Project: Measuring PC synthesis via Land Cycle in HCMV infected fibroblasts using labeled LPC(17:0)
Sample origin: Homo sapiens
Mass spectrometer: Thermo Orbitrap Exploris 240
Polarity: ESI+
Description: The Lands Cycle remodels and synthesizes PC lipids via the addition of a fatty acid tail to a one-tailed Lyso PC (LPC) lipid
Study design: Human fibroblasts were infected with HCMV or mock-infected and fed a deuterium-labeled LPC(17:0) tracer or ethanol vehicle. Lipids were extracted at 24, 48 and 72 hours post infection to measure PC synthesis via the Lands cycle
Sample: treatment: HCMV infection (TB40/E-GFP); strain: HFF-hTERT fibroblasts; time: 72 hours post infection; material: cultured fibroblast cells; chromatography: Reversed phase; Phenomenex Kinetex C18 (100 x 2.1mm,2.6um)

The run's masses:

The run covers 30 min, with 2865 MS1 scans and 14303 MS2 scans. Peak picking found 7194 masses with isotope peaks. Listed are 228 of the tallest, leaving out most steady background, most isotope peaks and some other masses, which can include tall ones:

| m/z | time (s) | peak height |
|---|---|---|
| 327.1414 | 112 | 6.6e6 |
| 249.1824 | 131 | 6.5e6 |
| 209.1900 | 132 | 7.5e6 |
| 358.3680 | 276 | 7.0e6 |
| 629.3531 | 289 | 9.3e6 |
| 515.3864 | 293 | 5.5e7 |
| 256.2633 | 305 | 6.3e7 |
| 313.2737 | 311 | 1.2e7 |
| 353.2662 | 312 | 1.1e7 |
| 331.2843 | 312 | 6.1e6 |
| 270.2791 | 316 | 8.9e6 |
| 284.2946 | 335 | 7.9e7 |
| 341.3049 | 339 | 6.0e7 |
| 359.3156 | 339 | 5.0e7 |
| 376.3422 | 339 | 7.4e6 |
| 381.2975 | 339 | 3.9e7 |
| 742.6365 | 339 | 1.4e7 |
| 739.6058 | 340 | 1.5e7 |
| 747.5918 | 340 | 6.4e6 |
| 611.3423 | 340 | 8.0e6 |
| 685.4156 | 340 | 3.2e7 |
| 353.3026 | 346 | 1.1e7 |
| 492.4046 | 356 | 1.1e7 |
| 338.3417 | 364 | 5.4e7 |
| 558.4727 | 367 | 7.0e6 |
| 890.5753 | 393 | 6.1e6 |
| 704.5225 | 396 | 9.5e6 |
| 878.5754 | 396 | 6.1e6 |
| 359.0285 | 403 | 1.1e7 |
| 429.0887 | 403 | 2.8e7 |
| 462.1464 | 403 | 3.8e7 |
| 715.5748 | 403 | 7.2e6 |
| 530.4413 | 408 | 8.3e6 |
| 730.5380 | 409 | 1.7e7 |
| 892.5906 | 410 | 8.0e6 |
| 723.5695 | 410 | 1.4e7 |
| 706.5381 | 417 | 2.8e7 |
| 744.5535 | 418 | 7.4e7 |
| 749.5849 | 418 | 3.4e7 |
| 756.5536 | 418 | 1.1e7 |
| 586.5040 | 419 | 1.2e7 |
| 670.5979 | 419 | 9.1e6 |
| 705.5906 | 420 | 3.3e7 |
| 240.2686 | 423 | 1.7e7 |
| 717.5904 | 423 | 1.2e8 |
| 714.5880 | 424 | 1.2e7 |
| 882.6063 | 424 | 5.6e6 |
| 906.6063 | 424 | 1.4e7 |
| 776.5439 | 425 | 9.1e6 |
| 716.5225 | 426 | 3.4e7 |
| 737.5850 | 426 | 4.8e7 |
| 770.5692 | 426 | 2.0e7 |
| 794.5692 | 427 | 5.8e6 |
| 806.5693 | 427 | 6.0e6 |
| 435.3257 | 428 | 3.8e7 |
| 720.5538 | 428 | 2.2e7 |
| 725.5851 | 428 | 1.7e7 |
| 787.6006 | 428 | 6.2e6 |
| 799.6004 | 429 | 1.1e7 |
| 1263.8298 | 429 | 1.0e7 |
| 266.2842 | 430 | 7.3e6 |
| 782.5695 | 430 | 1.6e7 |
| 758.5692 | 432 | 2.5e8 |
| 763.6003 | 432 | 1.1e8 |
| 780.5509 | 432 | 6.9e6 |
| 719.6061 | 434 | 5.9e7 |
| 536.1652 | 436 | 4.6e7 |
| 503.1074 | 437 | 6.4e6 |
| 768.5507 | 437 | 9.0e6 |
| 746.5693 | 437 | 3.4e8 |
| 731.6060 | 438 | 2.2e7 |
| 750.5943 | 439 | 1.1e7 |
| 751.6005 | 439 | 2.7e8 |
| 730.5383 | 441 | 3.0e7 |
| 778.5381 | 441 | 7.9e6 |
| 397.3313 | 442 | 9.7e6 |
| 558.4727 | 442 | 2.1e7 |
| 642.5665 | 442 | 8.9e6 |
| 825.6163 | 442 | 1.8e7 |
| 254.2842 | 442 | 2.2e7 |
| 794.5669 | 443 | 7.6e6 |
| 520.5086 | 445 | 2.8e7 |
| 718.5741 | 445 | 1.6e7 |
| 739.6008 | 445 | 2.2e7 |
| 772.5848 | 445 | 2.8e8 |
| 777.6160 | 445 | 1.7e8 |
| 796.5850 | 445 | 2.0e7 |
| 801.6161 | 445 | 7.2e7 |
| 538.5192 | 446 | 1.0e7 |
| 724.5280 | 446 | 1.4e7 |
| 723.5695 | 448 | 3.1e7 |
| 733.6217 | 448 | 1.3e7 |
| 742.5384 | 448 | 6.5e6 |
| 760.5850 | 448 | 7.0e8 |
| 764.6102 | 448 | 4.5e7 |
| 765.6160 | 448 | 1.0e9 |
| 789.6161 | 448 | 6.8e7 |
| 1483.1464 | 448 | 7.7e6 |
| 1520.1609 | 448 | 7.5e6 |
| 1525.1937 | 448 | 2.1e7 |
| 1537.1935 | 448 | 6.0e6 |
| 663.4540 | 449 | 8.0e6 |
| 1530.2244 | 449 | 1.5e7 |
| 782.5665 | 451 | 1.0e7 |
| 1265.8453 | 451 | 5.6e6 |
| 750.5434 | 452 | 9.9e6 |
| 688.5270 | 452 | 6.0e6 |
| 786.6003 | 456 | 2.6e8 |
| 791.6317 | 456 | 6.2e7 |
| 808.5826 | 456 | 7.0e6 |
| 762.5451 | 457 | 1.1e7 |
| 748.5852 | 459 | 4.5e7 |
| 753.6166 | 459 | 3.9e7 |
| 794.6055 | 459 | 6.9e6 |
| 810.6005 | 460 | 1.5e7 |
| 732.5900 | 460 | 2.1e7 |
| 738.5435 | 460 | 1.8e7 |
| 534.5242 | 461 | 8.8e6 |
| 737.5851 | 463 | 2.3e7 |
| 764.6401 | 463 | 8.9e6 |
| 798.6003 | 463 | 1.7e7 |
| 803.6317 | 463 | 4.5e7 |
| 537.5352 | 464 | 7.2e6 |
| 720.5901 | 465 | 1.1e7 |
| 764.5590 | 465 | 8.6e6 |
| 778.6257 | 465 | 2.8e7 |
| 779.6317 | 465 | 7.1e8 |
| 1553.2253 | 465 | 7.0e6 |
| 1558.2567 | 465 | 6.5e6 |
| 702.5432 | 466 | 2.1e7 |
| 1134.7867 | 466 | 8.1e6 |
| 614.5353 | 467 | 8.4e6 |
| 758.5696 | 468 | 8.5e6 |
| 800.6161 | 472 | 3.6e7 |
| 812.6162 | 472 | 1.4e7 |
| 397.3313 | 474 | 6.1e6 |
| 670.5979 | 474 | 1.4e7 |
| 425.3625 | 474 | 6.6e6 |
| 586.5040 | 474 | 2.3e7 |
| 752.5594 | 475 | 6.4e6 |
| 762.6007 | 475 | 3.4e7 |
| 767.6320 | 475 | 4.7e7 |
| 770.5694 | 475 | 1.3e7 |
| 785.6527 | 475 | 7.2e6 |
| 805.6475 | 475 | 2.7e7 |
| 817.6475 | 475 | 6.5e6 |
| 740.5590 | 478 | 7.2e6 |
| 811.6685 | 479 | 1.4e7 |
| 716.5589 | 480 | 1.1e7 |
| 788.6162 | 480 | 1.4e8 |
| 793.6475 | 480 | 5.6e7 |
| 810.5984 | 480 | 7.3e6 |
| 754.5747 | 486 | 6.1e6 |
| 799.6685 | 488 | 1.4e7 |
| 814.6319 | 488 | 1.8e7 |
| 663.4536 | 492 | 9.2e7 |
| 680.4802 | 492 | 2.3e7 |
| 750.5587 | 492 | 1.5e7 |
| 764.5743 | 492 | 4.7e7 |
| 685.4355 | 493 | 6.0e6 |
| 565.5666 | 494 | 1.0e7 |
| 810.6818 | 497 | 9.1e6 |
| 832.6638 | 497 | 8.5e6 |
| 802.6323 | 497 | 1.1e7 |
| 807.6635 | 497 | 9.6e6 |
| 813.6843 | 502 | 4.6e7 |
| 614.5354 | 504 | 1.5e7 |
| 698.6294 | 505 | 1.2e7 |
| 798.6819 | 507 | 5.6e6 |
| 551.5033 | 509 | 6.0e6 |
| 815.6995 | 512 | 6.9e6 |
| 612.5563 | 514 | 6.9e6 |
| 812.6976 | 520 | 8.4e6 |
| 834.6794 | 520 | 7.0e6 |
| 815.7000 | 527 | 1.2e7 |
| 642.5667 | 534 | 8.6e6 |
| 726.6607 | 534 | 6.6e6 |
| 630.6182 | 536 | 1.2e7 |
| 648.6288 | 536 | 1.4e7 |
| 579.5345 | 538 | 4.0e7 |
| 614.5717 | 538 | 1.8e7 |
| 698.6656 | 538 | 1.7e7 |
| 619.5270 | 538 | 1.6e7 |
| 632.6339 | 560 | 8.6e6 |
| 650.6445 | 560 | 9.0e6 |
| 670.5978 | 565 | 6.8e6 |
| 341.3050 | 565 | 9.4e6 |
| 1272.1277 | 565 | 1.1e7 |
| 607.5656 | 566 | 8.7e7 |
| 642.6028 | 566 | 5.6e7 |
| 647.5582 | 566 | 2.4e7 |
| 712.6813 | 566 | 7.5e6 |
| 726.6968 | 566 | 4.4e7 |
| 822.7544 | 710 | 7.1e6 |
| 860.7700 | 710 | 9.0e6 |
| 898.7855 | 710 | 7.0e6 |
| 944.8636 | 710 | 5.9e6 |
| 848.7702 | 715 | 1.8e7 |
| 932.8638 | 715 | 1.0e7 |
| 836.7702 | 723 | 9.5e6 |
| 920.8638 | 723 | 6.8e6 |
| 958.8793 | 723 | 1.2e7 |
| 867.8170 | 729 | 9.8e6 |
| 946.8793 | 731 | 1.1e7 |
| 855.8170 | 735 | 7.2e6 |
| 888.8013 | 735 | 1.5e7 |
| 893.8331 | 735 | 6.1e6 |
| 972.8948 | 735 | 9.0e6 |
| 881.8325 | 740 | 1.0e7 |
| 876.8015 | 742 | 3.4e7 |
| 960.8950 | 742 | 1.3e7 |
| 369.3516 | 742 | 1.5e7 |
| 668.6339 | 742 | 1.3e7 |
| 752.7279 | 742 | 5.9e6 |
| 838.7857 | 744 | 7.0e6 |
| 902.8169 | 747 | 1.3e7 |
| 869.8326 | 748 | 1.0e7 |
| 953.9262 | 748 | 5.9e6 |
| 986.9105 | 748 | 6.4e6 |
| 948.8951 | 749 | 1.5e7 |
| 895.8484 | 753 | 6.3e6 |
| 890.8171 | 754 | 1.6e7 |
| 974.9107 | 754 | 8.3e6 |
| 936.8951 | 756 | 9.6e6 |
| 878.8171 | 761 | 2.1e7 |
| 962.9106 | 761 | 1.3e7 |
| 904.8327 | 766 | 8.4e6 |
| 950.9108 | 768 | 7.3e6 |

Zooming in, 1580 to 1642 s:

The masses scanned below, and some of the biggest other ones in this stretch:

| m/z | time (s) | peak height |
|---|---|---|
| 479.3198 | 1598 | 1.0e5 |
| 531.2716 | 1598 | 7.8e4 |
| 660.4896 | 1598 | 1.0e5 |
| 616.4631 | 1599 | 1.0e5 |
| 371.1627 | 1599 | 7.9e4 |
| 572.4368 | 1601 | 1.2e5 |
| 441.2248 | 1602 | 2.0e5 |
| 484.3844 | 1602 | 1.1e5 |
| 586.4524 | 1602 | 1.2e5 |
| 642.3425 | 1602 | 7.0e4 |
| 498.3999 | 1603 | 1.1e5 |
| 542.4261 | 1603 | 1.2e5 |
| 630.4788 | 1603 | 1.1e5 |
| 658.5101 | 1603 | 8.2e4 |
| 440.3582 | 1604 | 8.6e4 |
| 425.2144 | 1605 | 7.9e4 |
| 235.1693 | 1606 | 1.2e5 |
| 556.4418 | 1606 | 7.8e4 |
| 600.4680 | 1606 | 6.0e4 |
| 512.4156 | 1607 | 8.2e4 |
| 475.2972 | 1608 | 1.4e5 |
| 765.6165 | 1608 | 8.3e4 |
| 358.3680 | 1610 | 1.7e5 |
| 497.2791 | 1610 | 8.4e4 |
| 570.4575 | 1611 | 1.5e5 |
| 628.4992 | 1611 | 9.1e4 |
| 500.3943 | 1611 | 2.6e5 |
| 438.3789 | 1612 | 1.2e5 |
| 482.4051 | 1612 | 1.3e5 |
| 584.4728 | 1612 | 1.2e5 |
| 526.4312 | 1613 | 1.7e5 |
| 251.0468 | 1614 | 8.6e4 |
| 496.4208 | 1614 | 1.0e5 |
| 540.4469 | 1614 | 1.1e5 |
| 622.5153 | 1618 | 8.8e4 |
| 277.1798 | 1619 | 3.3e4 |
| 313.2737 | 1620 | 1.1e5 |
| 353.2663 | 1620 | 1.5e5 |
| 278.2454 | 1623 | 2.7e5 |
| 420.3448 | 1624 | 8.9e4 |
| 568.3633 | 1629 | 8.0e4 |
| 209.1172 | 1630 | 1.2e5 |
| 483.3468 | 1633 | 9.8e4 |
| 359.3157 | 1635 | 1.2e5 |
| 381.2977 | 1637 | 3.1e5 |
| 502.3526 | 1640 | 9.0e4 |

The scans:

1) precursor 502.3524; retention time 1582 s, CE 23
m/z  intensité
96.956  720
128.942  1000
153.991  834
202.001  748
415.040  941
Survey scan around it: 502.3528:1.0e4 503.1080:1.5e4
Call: Reads as siloxane background ion. A better scan would help confirm this. Confidence 0.93.

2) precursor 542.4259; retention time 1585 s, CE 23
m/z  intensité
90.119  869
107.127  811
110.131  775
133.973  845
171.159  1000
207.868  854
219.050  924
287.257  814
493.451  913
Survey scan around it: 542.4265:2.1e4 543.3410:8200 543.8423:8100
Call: Ion formula C27H60NO9+; adduct and structure open. A better scan would help confirm this. Much of the strong signal is not assigned to this ion.

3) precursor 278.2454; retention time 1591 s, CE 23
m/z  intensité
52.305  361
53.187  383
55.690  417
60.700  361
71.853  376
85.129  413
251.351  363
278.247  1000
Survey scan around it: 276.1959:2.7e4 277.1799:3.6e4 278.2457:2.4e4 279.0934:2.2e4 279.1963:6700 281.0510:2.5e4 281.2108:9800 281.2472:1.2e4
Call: Ion formula C16H33NNaO+; adduct and structure open. This ion alone may not settle the call.

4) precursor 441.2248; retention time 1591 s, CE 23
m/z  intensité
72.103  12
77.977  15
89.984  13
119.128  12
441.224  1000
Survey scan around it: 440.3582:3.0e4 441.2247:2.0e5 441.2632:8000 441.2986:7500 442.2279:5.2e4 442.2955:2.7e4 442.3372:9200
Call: Ion formula probably C24H34NaO6+. This ion alone may not settle the call.

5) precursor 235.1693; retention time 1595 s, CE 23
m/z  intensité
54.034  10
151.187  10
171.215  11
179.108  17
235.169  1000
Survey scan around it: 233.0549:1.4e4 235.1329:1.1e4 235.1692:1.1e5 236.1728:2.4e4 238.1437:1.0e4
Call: Mass differences fit C4H8 to 179.108. Ion formula C15H23O2+; adduct and structure open. A better scan would help confirm this.

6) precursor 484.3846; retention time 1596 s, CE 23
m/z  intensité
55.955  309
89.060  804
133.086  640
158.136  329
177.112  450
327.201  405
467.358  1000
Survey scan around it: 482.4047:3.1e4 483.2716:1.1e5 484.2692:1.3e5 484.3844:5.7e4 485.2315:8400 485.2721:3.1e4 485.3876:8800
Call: Mass differences fit NH3 to 467.358. Ion formula probably C24H54NO8+. A better scan would help confirm this. Confidence 0.72. The spectrum may be mixed.
Possible structures for C24H50O8 [M+NH4]+ (probability): 26% CCCCCCCCCCOCCOCCOCCOCCOCCOCCOCCO; 74% not listed

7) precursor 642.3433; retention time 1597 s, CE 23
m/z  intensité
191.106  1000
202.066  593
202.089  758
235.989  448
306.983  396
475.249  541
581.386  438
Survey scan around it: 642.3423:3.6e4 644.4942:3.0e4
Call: Ion formula C39H48NO7+; adduct and structure open. A better scan would help confirm this. Confidence 0.95.

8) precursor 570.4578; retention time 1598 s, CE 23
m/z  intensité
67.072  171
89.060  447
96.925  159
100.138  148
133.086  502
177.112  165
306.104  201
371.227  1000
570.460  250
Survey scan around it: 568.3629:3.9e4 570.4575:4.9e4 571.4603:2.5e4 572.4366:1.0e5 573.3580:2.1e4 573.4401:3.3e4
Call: Assigned ions: 371.227 C16H35O9+, 177.112 C8H17O4+, 133.086 C6H13O3+, 89.060 C4H9O2+. C29H64NO9+; most likely C29H60O9 as [M+NH4]+. No structure assigned. Confidence 0.90.
Possible structures for C29H60O9 [M+NH4]+ (probability): 23% CCCCCCCCCCCC(C)OCCOCCOCCOCCOCCOCCOCCOCCO; 6% CCCCCCCCCCCCCOCCOCCOCCOCCOCCOCCOCCOCCO; 3% CCCCCCC(CCCCCC)OCCOCCOCCOCCOCCOCCOCCOCCO (in silico); 68% not listed

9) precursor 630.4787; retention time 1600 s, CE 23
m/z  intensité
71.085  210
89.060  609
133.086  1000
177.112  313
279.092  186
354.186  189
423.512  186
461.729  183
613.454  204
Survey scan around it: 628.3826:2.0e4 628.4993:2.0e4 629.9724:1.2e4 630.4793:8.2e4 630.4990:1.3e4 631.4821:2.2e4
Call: Peaks explained: 133.086 C6H13O3+, 89.060 C4H9O2+. C31H68NO11+; most likely C31H64O11 as [M+NH4]+. No structure assigned. Confidence 0.91. Class: Organooxygen compounds.
Possible structures for C31H64O11 [M+NH4]+ (probability): 51% CCCCCCCCCCCOCCOCCOCCOCCOCCOCCOCCOCCOCCOCCO; 49% not listed

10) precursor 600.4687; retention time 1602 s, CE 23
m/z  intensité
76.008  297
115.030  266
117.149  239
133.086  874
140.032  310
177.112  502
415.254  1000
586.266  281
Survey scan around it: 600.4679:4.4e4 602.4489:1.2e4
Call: Fragments: 415.254 C18H39O10+, 177.112 C8H17O4+, 133.086 C6H13O3+. Tentatively Polidocanol, CCCCCCCCCCCCOCCOCCOCCOCCOCCOCCOCCOCCOCCO or a related isomer (C30H62O10, [M+NH4]+). Confidence 0.65.

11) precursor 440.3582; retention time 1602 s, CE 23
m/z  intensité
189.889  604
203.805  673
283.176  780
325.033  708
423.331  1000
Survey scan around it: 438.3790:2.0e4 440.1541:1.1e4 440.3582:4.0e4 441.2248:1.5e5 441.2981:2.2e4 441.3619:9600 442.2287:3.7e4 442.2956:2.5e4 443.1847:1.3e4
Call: Mass differences fit NH3 to 423.331. Fragments: 423.331 C22H47O7+, 283.176 C12H27O7+. Ion formula probably C22H50NO7+.

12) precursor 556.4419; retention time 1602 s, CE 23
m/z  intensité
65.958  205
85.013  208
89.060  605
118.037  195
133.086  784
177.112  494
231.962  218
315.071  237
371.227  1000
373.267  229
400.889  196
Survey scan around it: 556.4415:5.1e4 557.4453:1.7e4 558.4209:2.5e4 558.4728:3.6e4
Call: Assigned ions: 371.227 C16H35O9+, 177.112 C8H17O4+, 133.086 C6H13O3+, 89.060 C4H9O2+. Tentatively Octaethylene glycol monododecyl ether, CCCCCCCCCCCCOCCOCCOCCOCCOCCOCCOCCOCCO or a related isomer (C28H58O9, [M+NH4]+). Confidence 0.62. Class: Organooxygen compounds.

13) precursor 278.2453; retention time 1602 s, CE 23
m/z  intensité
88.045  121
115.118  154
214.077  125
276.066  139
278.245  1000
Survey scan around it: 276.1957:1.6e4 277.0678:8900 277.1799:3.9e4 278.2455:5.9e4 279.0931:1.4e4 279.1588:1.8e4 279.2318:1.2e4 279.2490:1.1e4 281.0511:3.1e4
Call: Ion formula probably C16H33NNaO+. This ion alone may not settle the call.

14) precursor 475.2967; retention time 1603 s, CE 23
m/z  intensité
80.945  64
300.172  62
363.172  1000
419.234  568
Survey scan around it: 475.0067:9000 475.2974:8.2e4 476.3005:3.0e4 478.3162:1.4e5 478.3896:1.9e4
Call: Mass differences fit C4H8 to 419.234. Tentatively bis(2,4-ditert-butylphenyl) hydrogen phosphate, CC(C)(C)c1ccc(OP(=O)(O)Oc2ccc(C(C)(C)C)cc2C(C)(C)C)c(C(C)(C)C)c1 (C28H43O4P, [M+H]+). Confidence 0.53. Class: Organic phosphoric acids and derivatives. A better scan would help confirm this.
Possible structures for C28H43O4P [M+H]+ (probability): 53% bis(2,4-ditert-butylphenyl) hydrogen phosphate, CC(C)(C)c1ccc(OP(=O)(O)Oc2ccc(C(C)(C)C)cc2C(C)(C)C)c(C(C)(C)C)c1; 47% not listed

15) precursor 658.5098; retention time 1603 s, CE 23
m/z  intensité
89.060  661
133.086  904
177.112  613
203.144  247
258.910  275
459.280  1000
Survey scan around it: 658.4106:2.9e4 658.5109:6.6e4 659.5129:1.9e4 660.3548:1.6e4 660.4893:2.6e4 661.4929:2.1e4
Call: Assigned product ions: 459.280 C20H43O11+, 203.144 C14H19O+, 177.112 C8H17O4+, 133.086 C6H13O3+, 89.060 C4H9O2+. C33H72NO11+; most likely C33H68O11 as [M+NH4]+. No structure assigned. Confidence 0.75. Class: Organooxygen compounds.
Possible structures for C33H68O11 [M+NH4]+ (probability): 20% C13-Alcohol-10-ethoxylate, CCCCCCCCCCCCCOCCOCCOCCOCCOCCOCCOCCOCCOCCOCCO; 20% CCCCCCCCCCCC(C)OCCOCCOCCOCCOCCOCCOCCOCCOCCOCCO; 5% CC(C)CCCCCCCCCCOCCOCCOCCOCCOCCOCCOCCOCCOCCOCCO; 55% not listed

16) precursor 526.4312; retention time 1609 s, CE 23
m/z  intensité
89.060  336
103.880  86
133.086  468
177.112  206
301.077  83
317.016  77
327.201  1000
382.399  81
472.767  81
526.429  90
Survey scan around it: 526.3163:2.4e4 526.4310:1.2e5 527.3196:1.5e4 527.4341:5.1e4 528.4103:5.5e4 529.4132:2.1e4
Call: C27H60NO8+; most likely C27H56O8 as [M+NH4]+. No structure assigned. Confidence 0.95. Class: Organooxygen compounds.
Possible structures for C27H56O8 [M+NH4]+ (probability): 19% CCCCCCCCCCCCCOCCOCCOCCOCCOCCOCCOCCO; 10% CCCCCCCCCCCC(C)OCCOCCOCCOCCOCCOCCOCCO (in silico); 71% not listed

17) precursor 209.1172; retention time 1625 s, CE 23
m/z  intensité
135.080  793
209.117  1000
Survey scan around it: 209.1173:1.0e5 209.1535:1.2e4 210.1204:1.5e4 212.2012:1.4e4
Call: Ion formula C12H17O3+; adduct and structure open. Confidence 0.96.

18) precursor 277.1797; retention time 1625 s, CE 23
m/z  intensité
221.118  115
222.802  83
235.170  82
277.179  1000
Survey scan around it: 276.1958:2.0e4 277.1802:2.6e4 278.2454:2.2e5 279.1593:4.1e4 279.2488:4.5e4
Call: Ion formula C17H25O3+; adduct and structure open. Confidence 0.99.

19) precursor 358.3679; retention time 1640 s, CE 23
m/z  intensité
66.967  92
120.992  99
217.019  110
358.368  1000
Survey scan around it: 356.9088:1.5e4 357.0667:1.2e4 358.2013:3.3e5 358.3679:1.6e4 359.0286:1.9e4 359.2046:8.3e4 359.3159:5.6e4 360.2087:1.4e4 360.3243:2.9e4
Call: Ion formula probably C22H48NO2+. The spectrum may be mixed.

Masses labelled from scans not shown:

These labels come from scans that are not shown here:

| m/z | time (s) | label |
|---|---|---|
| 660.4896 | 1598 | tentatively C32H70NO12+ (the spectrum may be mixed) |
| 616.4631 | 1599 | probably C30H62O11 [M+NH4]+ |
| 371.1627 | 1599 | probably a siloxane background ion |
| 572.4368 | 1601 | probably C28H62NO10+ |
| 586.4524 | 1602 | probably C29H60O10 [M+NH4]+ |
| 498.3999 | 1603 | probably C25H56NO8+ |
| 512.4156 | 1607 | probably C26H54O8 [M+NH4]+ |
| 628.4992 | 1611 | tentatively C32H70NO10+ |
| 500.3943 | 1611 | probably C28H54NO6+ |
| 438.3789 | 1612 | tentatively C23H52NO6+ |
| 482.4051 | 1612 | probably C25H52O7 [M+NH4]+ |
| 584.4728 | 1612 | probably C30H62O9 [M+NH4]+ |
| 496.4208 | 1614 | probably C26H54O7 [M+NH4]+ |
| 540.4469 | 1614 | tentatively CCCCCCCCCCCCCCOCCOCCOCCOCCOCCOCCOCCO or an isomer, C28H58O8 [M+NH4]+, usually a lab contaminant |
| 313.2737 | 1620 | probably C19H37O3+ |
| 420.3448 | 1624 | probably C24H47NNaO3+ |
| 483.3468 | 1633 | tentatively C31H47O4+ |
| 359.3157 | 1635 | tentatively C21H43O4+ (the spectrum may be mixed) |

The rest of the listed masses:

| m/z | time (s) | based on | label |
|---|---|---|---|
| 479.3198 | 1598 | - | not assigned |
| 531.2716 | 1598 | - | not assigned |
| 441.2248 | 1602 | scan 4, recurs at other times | tentatively C24H34NaO6+ (perhaps background, or a peak's tail) |
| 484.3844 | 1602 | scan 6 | tentatively C24H54NO8+ (the spectrum may be mixed) |
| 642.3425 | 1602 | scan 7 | probably C39H48NO7+ |
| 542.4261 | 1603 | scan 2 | probably C27H60NO9+ (the spectrum may be mixed) |
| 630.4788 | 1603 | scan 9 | probably C31H64O11 [M+NH4]+ |
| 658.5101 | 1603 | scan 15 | probably C33H68O11 [M+NH4]+ |
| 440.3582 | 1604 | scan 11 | tentatively C22H50NO7+ |
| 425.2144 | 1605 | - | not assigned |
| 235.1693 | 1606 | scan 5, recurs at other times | probably C15H23O2+ (perhaps background, or a peak's tail) |
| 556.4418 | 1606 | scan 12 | tentatively Octaethylene glycol monododecyl ether or an isomer, C28H58O9 [M+NH4]+, usually a lab contaminant |
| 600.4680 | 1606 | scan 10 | tentatively Polidocanol or an isomer, C30H62O10 [M+NH4]+, usually a lab contaminant |
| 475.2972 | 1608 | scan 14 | tentatively bis(2,4-ditert-butylphenyl) hydrogen phosphate, C28H43O4P [M+H]+, usually a lab contaminant |
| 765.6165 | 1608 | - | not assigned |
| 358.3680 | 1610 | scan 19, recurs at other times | tentatively C22H48NO2+ (the spectrum may be mixed) (perhaps background, or a peak's tail) |
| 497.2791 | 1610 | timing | probably [M+Na]+ of the molecule that gives 475.2972 (C28H43O4P), usually a lab contaminant |
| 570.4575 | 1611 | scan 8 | probably C29H60O9 [M+NH4]+ |
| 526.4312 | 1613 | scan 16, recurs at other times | probably C27H56O8 [M+NH4]+ (perhaps background, or a peak's tail) |
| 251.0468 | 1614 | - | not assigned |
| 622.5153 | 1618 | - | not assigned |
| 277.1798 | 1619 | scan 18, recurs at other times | C17H25O3+ (perhaps background, or a peak's tail) |
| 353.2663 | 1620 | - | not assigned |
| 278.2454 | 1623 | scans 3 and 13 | probably C16H33NNaO+ |
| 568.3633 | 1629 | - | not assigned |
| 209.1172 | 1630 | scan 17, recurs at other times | C12H17O3+ (perhaps background, or a peak's tail) |
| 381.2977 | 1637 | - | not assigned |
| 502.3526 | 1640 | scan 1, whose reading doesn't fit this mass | not assigned |

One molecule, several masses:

- At 1608 s, 2 masses probably come from one molecule, tentatively bis(2,4-ditert-butylphenyl) hydrogen phosphate (C28H43O4P), usually a lab contaminant: 475.2972 [M+H]+ and 497.2791 [M+Na]+.